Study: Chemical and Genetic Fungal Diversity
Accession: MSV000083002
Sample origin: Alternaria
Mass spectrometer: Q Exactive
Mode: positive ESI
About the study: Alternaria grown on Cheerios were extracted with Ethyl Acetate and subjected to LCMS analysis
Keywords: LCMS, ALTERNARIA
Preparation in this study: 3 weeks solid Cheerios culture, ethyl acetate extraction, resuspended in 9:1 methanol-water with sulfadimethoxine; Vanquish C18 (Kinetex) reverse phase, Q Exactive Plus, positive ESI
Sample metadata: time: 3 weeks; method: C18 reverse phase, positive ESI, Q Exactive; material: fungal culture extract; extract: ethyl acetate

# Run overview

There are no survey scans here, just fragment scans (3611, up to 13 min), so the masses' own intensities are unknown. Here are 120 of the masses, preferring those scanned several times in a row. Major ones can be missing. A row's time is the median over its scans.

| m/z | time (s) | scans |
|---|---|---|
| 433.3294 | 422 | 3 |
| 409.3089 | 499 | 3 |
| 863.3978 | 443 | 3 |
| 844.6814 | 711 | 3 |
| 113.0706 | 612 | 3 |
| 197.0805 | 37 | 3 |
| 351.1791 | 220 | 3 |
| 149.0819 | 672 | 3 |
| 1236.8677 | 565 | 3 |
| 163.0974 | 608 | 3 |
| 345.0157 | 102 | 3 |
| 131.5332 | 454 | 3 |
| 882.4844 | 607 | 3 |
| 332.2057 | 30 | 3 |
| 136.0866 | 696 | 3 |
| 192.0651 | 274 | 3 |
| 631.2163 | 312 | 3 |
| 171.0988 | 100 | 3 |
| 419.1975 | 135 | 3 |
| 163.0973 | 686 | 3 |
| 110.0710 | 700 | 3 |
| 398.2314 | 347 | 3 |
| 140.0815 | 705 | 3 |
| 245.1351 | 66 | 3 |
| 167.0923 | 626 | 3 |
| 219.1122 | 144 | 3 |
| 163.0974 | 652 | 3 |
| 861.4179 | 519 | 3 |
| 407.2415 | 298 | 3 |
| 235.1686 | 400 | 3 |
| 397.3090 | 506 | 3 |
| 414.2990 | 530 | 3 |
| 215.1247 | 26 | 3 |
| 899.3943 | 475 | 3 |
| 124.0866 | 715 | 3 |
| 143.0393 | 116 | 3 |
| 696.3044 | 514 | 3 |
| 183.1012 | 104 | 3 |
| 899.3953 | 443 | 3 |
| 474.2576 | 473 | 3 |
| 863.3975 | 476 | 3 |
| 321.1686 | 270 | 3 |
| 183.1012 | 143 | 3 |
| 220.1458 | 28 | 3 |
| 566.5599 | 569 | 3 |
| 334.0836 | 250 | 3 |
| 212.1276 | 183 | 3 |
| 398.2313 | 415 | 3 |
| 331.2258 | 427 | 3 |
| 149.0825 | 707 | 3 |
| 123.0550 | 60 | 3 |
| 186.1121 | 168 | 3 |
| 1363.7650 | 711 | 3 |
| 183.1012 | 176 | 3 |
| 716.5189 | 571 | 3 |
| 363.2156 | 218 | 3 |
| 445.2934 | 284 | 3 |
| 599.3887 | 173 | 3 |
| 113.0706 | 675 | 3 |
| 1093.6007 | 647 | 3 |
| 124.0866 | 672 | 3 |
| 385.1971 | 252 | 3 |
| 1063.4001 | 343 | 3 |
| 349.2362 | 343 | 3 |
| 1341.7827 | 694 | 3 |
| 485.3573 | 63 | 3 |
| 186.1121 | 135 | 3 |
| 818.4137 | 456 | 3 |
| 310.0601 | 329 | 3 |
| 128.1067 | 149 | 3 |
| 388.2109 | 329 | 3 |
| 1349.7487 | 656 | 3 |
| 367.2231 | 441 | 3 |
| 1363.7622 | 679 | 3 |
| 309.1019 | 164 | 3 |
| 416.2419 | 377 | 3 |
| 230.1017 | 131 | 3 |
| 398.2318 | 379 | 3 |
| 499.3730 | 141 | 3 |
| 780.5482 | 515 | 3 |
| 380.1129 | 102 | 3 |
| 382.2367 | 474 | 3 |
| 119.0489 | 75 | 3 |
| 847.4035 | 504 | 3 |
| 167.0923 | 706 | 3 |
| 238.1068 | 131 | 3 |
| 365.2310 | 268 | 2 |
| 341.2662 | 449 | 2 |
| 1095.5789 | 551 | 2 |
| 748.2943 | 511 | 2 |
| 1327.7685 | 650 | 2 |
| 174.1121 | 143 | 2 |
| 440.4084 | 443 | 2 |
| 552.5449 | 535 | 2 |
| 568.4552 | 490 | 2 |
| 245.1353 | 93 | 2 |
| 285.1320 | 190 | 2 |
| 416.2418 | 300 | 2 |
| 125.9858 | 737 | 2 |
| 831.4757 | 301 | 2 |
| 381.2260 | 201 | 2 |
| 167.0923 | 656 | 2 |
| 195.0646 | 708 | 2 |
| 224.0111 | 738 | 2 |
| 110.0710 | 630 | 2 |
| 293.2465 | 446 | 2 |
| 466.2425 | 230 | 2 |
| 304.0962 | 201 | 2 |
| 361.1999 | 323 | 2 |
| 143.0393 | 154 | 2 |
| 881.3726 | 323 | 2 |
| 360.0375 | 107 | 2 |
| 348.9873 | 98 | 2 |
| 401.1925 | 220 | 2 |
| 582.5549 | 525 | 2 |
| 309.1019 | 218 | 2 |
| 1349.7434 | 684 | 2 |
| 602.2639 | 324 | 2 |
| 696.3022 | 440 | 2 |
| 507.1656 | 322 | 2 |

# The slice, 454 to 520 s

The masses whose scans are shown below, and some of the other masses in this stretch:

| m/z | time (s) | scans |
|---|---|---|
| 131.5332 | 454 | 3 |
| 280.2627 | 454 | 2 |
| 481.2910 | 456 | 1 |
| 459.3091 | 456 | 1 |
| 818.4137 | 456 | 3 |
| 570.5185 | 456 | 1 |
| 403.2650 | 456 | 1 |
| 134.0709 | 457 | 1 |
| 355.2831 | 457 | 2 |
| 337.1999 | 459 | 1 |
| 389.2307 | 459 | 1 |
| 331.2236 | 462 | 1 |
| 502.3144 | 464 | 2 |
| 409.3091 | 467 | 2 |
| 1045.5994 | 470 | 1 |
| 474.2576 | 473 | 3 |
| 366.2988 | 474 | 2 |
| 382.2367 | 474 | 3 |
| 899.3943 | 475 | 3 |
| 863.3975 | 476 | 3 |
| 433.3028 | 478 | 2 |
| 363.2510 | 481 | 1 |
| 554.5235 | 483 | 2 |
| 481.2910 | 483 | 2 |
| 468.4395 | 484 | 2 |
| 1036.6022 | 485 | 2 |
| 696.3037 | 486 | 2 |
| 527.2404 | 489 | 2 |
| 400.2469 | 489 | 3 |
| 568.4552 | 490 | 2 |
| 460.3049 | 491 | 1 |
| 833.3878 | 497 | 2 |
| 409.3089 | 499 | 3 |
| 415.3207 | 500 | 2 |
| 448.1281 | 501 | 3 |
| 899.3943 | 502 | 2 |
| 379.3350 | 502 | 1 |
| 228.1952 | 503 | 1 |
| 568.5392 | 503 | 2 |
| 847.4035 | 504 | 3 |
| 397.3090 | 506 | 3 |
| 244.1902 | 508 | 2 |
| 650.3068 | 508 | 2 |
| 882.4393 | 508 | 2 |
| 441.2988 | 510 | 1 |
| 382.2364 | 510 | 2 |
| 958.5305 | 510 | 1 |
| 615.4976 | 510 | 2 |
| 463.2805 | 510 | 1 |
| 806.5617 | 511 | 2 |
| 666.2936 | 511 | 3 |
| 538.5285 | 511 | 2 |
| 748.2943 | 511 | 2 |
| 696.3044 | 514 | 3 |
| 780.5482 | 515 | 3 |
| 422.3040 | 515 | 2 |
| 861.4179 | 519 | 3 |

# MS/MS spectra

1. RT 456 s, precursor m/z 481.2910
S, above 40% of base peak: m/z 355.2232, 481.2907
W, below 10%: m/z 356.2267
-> Ion C28H42NaO5+, likely [M+Na]+ of C28H42O5; structure open.
Peaks:
355.2232: C21H32NaO3+
481.2907: C28H42NaO5+ (precursor)

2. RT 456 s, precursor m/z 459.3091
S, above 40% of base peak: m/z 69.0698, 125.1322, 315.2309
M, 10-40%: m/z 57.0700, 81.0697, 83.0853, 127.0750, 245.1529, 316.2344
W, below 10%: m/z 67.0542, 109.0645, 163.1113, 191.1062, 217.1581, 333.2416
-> Comes out with scan 1, and together they fit one molecule, C28H42O5, as [M+Na]+ there and [M+H]+ here. [M+H]+ of C28H42O5; a weak lead is Chaxine B, CC(C)C(C)C=CC(C)C1CCC2C(=CC(=O)OC3(C)CCC(O)CC3=O)C(=O)CCC21C or something close to it. Class: Prenol lipids.
Peaks:
57.0700: C4H9+
69.0698: C5H9+
81.0697: C6H9+
83.0853: C6H11+
109.0645: C7H9O+
125.1322: C9H17+
127.0750: C7H11O2+
191.1062: C12H15O2+
245.1529: C16H21O2+
315.2309: C21H31O2+
333.2416: C21H33O3+
Candidates for C28H42O5 [M+H]+, with the chance of each:
Chaxine B, CC(C)C(C)C=CC(C)C1CCC2C(=CC(=O)OC3(C)CCC(O)CC3=O)C(=O)CCC21C: 0.38
CC(C)C(C)C=CC(C)C1CCC2C(=CC(=O)OC3CCC(C)(O)C(=O)C3)C(=O)CCC21C: 0.22
other: 0.40

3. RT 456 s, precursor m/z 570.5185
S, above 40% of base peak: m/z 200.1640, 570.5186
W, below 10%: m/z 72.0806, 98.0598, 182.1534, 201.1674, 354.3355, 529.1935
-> Formula candidates: C33H68N3O4+ 0.26.

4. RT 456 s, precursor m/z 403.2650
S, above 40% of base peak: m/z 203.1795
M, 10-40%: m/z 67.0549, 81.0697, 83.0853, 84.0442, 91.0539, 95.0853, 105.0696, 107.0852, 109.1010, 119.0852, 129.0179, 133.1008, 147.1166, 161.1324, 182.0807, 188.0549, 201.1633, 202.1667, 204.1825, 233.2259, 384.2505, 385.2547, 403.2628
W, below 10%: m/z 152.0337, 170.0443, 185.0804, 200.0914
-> Small ions: 170.0443 C7H8NO4+, 161.1324 C12H17+, 147.1166 C11H15+, 133.1008 C10H13+, 129.0179 C5H5O4+, 119.0852 C9H11+, 109.1010 C8H13+, 107.0852 C8H11+, 105.0696 C8H9+, 95.0853 C7H11+, 91.0539 C7H7+, 84.0442 C4H6NO+, 83.0853 C6H11+, 81.0697 C6H9+.

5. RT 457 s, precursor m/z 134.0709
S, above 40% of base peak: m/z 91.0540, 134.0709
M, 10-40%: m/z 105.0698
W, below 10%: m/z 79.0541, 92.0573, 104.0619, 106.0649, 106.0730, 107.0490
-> Ion C7H8N3+, likely [M+H]+ of C7H7N3; structure open.

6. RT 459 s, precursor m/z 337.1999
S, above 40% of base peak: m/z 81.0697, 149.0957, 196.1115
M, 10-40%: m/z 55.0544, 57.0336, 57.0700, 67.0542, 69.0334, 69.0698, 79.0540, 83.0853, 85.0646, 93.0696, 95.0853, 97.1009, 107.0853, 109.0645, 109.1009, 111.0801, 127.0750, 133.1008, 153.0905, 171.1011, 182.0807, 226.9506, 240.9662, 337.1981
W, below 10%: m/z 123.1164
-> Ion C19H29O5+, likely [M+H]+ of C19H28O5; structure open. This scan alone may not settle the call.
Peaks:
55.0544: C4H7+
57.0336: C3H5O+
57.0700: C4H9+
67.0542: C5H7+
69.0334: C4H5O+
69.0698: C5H9+
79.0540: C6H7+
81.0697: C6H9+
83.0853: C6H11+
85.0646: C5H9O+
93.0696: C7H9+
95.0853: C7H11+
97.1009: C7H13+
107.0853: C8H11+
109.0645: C7H9O+
109.1009: C8H13+
111.0801: C7H11O+
123.1164: C9H15+
127.0750: C7H11O2+
133.1008: C10H13+
149.0957: C10H13O+
153.0905: C9H13O2+
171.1011: C9H15O3+
337.1981: C19H29O5+ (precursor)

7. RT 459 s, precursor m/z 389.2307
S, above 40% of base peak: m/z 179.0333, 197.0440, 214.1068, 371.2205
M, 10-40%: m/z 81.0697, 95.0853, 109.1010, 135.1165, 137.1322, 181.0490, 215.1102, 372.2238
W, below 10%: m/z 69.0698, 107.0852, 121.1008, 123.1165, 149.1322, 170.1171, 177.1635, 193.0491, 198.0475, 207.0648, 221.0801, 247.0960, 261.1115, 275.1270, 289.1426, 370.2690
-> Ion C23H33O5+, likely [M+H]+ of C23H32O5; structure open.
Peaks:
69.0698: C5H9+
81.0697: C6H9+
95.0853: C7H11+
107.0852: C8H11+
109.1010: C8H13+
121.1008: C9H13+
123.1165: C9H15+
135.1165: C10H15+
137.1322: C10H17+
149.1322: C11H17+
177.1635: C13H21+
179.0333: C9H7O4+
181.0490: C9H9O4+
193.0491: C10H9O4+
197.0440: C9H9O5+
207.0648: C11H11O4+
221.0801: C12H13O4+
247.0960: C14H15O4+
261.1115: C15H17O4+
275.1270: C16H19O4+
289.1426: C17H21O4+
371.2205: C23H31O4+ loss of H2O

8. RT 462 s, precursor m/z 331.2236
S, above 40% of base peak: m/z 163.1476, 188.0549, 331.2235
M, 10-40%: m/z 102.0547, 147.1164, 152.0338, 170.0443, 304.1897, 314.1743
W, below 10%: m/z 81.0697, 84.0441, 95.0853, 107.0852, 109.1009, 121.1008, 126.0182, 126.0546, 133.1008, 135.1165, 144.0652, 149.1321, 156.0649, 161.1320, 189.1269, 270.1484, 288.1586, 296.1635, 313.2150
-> Composition C19H32NaO3+; not identified further. This ion alone may not settle the call.

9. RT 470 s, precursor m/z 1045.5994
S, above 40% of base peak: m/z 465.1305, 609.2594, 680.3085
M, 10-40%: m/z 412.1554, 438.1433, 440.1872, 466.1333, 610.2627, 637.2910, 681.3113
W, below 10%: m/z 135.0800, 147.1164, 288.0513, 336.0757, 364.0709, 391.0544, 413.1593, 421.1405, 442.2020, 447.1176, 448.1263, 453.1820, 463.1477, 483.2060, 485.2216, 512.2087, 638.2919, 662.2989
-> Tentative composition C68H82N2NaO6+. This ion alone may not settle the call.
Peaks:
135.0800: C9H11O+
147.1164: C11H15+
412.1554: C29H20N2O+•
421.1405: C26H22NaO4+
438.1433: C26H23NaO5+•
440.1872: C31H24N2O+•
453.1820: C31H26NaO2+
463.1477: C37H19+
609.2594: C39H38NaO5+
637.2910: C41H42NaO5+
680.3085: C43H45NaO6+•

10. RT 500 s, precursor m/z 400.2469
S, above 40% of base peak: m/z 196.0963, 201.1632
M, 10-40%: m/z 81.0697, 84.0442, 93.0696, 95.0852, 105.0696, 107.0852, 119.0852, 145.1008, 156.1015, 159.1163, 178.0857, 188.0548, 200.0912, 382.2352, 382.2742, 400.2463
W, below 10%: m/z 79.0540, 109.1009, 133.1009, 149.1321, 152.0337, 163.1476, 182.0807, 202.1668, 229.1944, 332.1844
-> Level 3: C24H33NO4 | [M+H]+ | Altersetin or isomer | CC=CC=CC1C=CC2CC(C)CCC2C1(C)C(O)=C1C(=O)C(C(C)O)N=C1O The spectrum does not separate it from CC=CC=CC1C=CC2CC(C)CCC2C1(C)C(=O)c1c(O)[nH]c(C(C)O)c1O.
Peaks:
79.0540: C6H7+
81.0697: C6H9+
84.0442: C4H6NO+
93.0696: C7H9+
95.0852: C7H11+
105.0696: C8H9+
107.0852: C8H11+
109.1009: C8H13+
119.0852: C9H11+
133.1009: C10H13+
145.1008: C11H13+
152.0337: C7H6NO3+
159.1163: C12H15+
163.1476: C12H19+
178.0857: C10H12NO2+
182.0807: C9H12NO3+
196.0963: C10H14NO3+
201.1632: C15H21+
332.1844: C19H26NO4+ loss of C5H8
400.2463: C24H34NO4+ (precursor)

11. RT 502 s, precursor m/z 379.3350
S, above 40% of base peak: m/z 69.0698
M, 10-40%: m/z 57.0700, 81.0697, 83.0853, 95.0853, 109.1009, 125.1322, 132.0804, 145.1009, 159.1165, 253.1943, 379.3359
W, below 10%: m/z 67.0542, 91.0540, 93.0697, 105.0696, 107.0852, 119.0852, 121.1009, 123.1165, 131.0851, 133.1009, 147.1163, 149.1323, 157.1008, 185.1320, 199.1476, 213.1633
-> Composition C28H43+; not identified further.
Peaks:
57.0700: C4H9+
67.0542: C5H7+
69.0698: C5H9+
81.0697: C6H9+
83.0853: C6H11+
91.0540: C7H7+
93.0697: C7H9+
95.0853: C7H11+
105.0696: C8H9+
107.0852: C8H11+
109.1009: C8H13+
119.0852: C9H11+
121.1009: C9H13+
123.1165: C9H15+
125.1322: C9H17+
131.0851: C10H11+
133.1009: C10H13+
145.1009: C11H13+
147.1163: C11H15+
149.1323: C11H17+
157.1008: C12H13+
159.1165: C12H15+
185.1320: C14H17+
199.1476: C15H19+
213.1633: C16H21+
253.1943: C19H25+
379.3359: C28H43+ (precursor)
Candidates, with the chance of each:
Ergosterol, CC(C)C(C)C=CC(C)C1CCC2C3=CC=C4CC(O)CCC4(C)C3CCC21C as [M+H-H2O]+: 0.26
CC(C)C(C)C=CC(C)C1CCC2C3C(O)C=C4CC(O)CCC4(C)C3CCC12C as [M+H-2H2O]+: 0.08
CC1=C(C=CC2=CCCC3(C)C2CCC3C(C)C=CC(C)C(C)C)CC(O)CC1 as [M+H-H2O]+: 0.04
ergosta-7,22-diene-3beta,6beta-diol, CC(C)C(C)C=CC(C)C1CCC2C3=CC(O)C4CC(O)CCC4(C)C3CCC21C as [M+H-2H2O]+: 0.03
other: 0.59

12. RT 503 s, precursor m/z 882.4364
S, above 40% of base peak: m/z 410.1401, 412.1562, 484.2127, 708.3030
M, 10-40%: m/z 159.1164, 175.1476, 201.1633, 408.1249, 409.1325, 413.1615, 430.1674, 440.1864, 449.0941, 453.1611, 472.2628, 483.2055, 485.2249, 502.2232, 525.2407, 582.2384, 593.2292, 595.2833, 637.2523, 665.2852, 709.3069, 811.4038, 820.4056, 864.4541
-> Small ions: 159.1164 C12H15+.

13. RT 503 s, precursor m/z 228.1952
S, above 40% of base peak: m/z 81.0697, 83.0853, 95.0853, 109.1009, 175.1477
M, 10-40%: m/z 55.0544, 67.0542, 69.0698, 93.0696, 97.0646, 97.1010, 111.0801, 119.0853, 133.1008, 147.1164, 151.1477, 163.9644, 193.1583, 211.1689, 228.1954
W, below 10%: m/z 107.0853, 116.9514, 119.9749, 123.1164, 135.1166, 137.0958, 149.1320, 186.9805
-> Composition C13H26NO2+; not identified further.
Peaks:
55.0544: C4H7+
67.0542: C5H7+
69.0698: C5H9+
81.0697: C6H9+
83.0853: C6H11+
93.0696: C7H9+
95.0853: C7H11+
97.0646: C6H9O+
97.1010: C7H13+
107.0853: C8H11+
109.1009: C8H13+
111.0801: C7H11O+
119.0853: C9H11+
123.1164: C9H15+
133.1008: C10H13+
135.1166: C10H15+
147.1164: C11H15+
149.1320: C11H17+
151.1477: C11H19+ loss of C2H7NO2
175.1477: C13H19+ loss of 2 H2O + NH3
193.1583: C13H21O+ loss of H2O + NH3
211.1689: C13H23O2+ loss of NH3
228.1954: C13H26NO2+ (precursor)

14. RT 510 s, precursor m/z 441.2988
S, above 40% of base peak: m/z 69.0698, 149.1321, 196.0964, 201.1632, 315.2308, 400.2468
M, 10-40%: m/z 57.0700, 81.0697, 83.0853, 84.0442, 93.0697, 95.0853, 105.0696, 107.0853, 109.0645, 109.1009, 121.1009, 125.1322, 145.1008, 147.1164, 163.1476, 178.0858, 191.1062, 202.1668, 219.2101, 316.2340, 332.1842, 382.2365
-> Ion C28H41O4+, likely [M+H]+ of C28H40O4; structure open.
Peaks:
57.0700: C4H9+
69.0698: C5H9+
81.0697: C6H9+
83.0853: C6H11+
93.0697: C7H9+
95.0853: C7H11+
105.0696: C8H9+
107.0853: C8H11+
109.0645: C7H9O+
109.1009: C8H13+
121.1009: C9H13+
125.1322: C9H17+
145.1008: C11H13+
147.1164: C11H15+
149.1321: C11H17+
163.1476: C12H19+
191.1062: C12H15O2+
201.1632: C15H21+
219.2101: C16H27+
315.2308: C21H31O2+
Candidates for C28H40O4 [M+H]+, with the chance of each:
Jiangxienone, CC(C)C(C)C=CC(C)C1CCC2C(=CC(=O)OC3(C)CCC=CC3=O)C(=O)CCC21C: 0.16
other: 0.84

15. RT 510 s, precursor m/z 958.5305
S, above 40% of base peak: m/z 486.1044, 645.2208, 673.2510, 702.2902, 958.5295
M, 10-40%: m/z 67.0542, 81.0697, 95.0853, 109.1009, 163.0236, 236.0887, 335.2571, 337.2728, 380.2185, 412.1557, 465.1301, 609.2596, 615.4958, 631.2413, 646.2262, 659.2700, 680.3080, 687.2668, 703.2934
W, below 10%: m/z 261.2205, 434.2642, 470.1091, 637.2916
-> Small ions: 109.1009 C8H13+, 95.0853 C7H11+, 81.0697 C6H9+, 67.0542 C5H7+.

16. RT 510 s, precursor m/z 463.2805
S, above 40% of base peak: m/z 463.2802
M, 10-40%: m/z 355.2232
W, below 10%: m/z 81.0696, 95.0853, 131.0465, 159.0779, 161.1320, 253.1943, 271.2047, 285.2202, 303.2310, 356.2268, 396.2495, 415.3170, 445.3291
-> Appears at about the same time as scan 14, and the two masses fit one molecule, C28H40O4, as [M+H]+ there and [M+Na]+ here. The ion is then C28H40NaO4+.
Peaks:
131.0465: C7H8NaO+
159.0779: C9H12NaO+
161.1320: C12H17+
253.1943: C19H25+
271.2047: C19H27O+
285.2202: C20H29O+
303.2310: C20H31O2+
355.2232: C21H32NaO3+
463.2802: C28H40NaO4+ (precursor)
Candidates for C28H40O4 [M+Na]+, with the chance of each:
Jiangxienone, CC(C)C(C)C=CC(C)C1CCC2C(=CC(=O)OC3(C)CCC=CC3=O)C(=O)CCC21C: 0.43
other: 0.57

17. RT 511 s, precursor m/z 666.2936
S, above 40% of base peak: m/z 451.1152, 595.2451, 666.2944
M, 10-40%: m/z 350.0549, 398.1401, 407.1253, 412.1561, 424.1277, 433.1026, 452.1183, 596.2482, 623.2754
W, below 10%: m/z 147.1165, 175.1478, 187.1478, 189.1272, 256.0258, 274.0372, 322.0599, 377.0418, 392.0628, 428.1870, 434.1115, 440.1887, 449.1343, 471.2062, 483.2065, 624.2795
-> Small ions: 147.1165 C11H15+.

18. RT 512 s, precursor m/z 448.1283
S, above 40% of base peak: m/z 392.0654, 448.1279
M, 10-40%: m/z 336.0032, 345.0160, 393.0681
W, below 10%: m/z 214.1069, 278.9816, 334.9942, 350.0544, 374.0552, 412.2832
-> Likely metal adduct ion.

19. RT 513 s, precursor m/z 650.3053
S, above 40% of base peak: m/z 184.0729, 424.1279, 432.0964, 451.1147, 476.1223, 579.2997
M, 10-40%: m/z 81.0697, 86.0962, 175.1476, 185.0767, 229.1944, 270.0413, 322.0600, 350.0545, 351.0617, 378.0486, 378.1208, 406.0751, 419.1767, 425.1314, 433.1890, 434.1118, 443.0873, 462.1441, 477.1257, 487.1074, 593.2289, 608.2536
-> Small ions: 86.0962 C5H12N+, 81.0697 C6H9+.

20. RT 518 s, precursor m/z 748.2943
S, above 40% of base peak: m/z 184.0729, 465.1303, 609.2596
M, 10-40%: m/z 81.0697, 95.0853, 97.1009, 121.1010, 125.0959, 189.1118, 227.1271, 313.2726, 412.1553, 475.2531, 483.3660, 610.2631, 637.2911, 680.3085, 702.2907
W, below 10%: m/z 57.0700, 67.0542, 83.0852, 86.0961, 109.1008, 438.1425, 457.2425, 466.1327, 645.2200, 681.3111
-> Losses from the precursor: CH2O2 to 702.2907. Small ions: 125.0959 C8H13O+, 121.1010 C9H13+, 109.1008 C8H13+, 97.1009 C7H13+, 95.0853 C7H11+, 86.0961 C5H12N+, 83.0852 C6H11+, 81.0697 C6H9+, 67.0542 C5H7+, 57.0700 C4H9+.

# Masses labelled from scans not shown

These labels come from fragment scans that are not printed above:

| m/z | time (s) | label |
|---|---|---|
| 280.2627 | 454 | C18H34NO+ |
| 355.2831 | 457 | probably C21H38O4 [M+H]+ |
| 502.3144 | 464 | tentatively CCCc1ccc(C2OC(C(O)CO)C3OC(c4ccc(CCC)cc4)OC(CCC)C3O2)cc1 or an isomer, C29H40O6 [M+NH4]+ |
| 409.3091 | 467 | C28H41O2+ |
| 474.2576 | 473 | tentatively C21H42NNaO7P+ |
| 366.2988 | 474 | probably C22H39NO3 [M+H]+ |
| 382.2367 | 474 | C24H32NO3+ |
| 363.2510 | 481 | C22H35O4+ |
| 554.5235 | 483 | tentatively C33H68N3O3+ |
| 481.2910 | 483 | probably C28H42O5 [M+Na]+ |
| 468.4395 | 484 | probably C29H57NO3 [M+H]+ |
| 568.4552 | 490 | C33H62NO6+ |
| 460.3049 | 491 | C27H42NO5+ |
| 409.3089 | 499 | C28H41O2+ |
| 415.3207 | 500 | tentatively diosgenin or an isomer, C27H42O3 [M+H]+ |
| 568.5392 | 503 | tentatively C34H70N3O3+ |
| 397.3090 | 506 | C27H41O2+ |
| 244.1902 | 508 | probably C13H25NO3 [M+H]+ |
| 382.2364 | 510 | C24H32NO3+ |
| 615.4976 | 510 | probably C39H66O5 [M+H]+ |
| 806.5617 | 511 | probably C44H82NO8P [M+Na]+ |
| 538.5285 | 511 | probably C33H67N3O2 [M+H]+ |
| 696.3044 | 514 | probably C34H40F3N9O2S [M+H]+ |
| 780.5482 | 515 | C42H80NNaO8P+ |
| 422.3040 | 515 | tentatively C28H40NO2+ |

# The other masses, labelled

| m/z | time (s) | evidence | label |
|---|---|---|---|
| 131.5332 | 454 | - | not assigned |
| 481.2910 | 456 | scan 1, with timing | probably [M+Na]+ of the molecule that gives 459.3091 (tentatively Chaxine B or an isomer) |
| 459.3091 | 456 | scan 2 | tentatively Chaxine B or an isomer, C28H42O5 [M+H]+ |
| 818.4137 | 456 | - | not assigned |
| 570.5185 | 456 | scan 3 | not assigned |
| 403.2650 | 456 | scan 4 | not assigned |
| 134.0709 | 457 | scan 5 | probably C7H7N3 [M+H]+ |
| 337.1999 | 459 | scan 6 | probably C19H28O5 [M+H]+ |
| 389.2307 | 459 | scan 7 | probably C23H32O5 [M+H]+ |
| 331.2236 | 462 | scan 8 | probably C19H32NaO3+ |
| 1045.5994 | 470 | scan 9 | tentatively C68H82N2NaO6+ |
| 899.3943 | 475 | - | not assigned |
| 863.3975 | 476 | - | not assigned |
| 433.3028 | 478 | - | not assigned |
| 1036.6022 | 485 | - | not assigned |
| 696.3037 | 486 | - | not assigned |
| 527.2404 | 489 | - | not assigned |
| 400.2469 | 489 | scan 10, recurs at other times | tentatively Altersetin or an isomer, C24H33NO4 [M+H]+ (perhaps background, or a peak's tail) |
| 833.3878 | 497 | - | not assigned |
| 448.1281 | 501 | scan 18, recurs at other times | probably a metal adduct ion (perhaps background, or a peak's tail) |
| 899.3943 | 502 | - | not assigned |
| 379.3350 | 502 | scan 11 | C28H43+ |
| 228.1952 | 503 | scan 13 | C13H26NO2+ |
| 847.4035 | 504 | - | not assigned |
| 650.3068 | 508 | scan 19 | not assigned |
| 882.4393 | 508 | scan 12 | not assigned |
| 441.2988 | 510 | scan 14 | probably C28H40O4 [M+H]+ |
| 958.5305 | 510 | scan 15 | not assigned |
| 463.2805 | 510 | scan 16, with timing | probably [M+Na]+ of the molecule that gives 441.2988 (C28H40O4) |
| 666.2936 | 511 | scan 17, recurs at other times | not assigned (perhaps background, or a peak's tail) |
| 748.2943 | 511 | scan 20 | not assigned |
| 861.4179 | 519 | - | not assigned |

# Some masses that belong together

- At 456 s, 2 masses probably come from one molecule, tentatively Chaxine B or an isomer (C28H42O5): 459.3091 [M+H]+ and 481.2910 [M+Na]+.
- At 510 s, 2 masses probably come from one molecule, C28H40O4: 441.2988 [M+H]+ and 463.2805 [M+Na]+.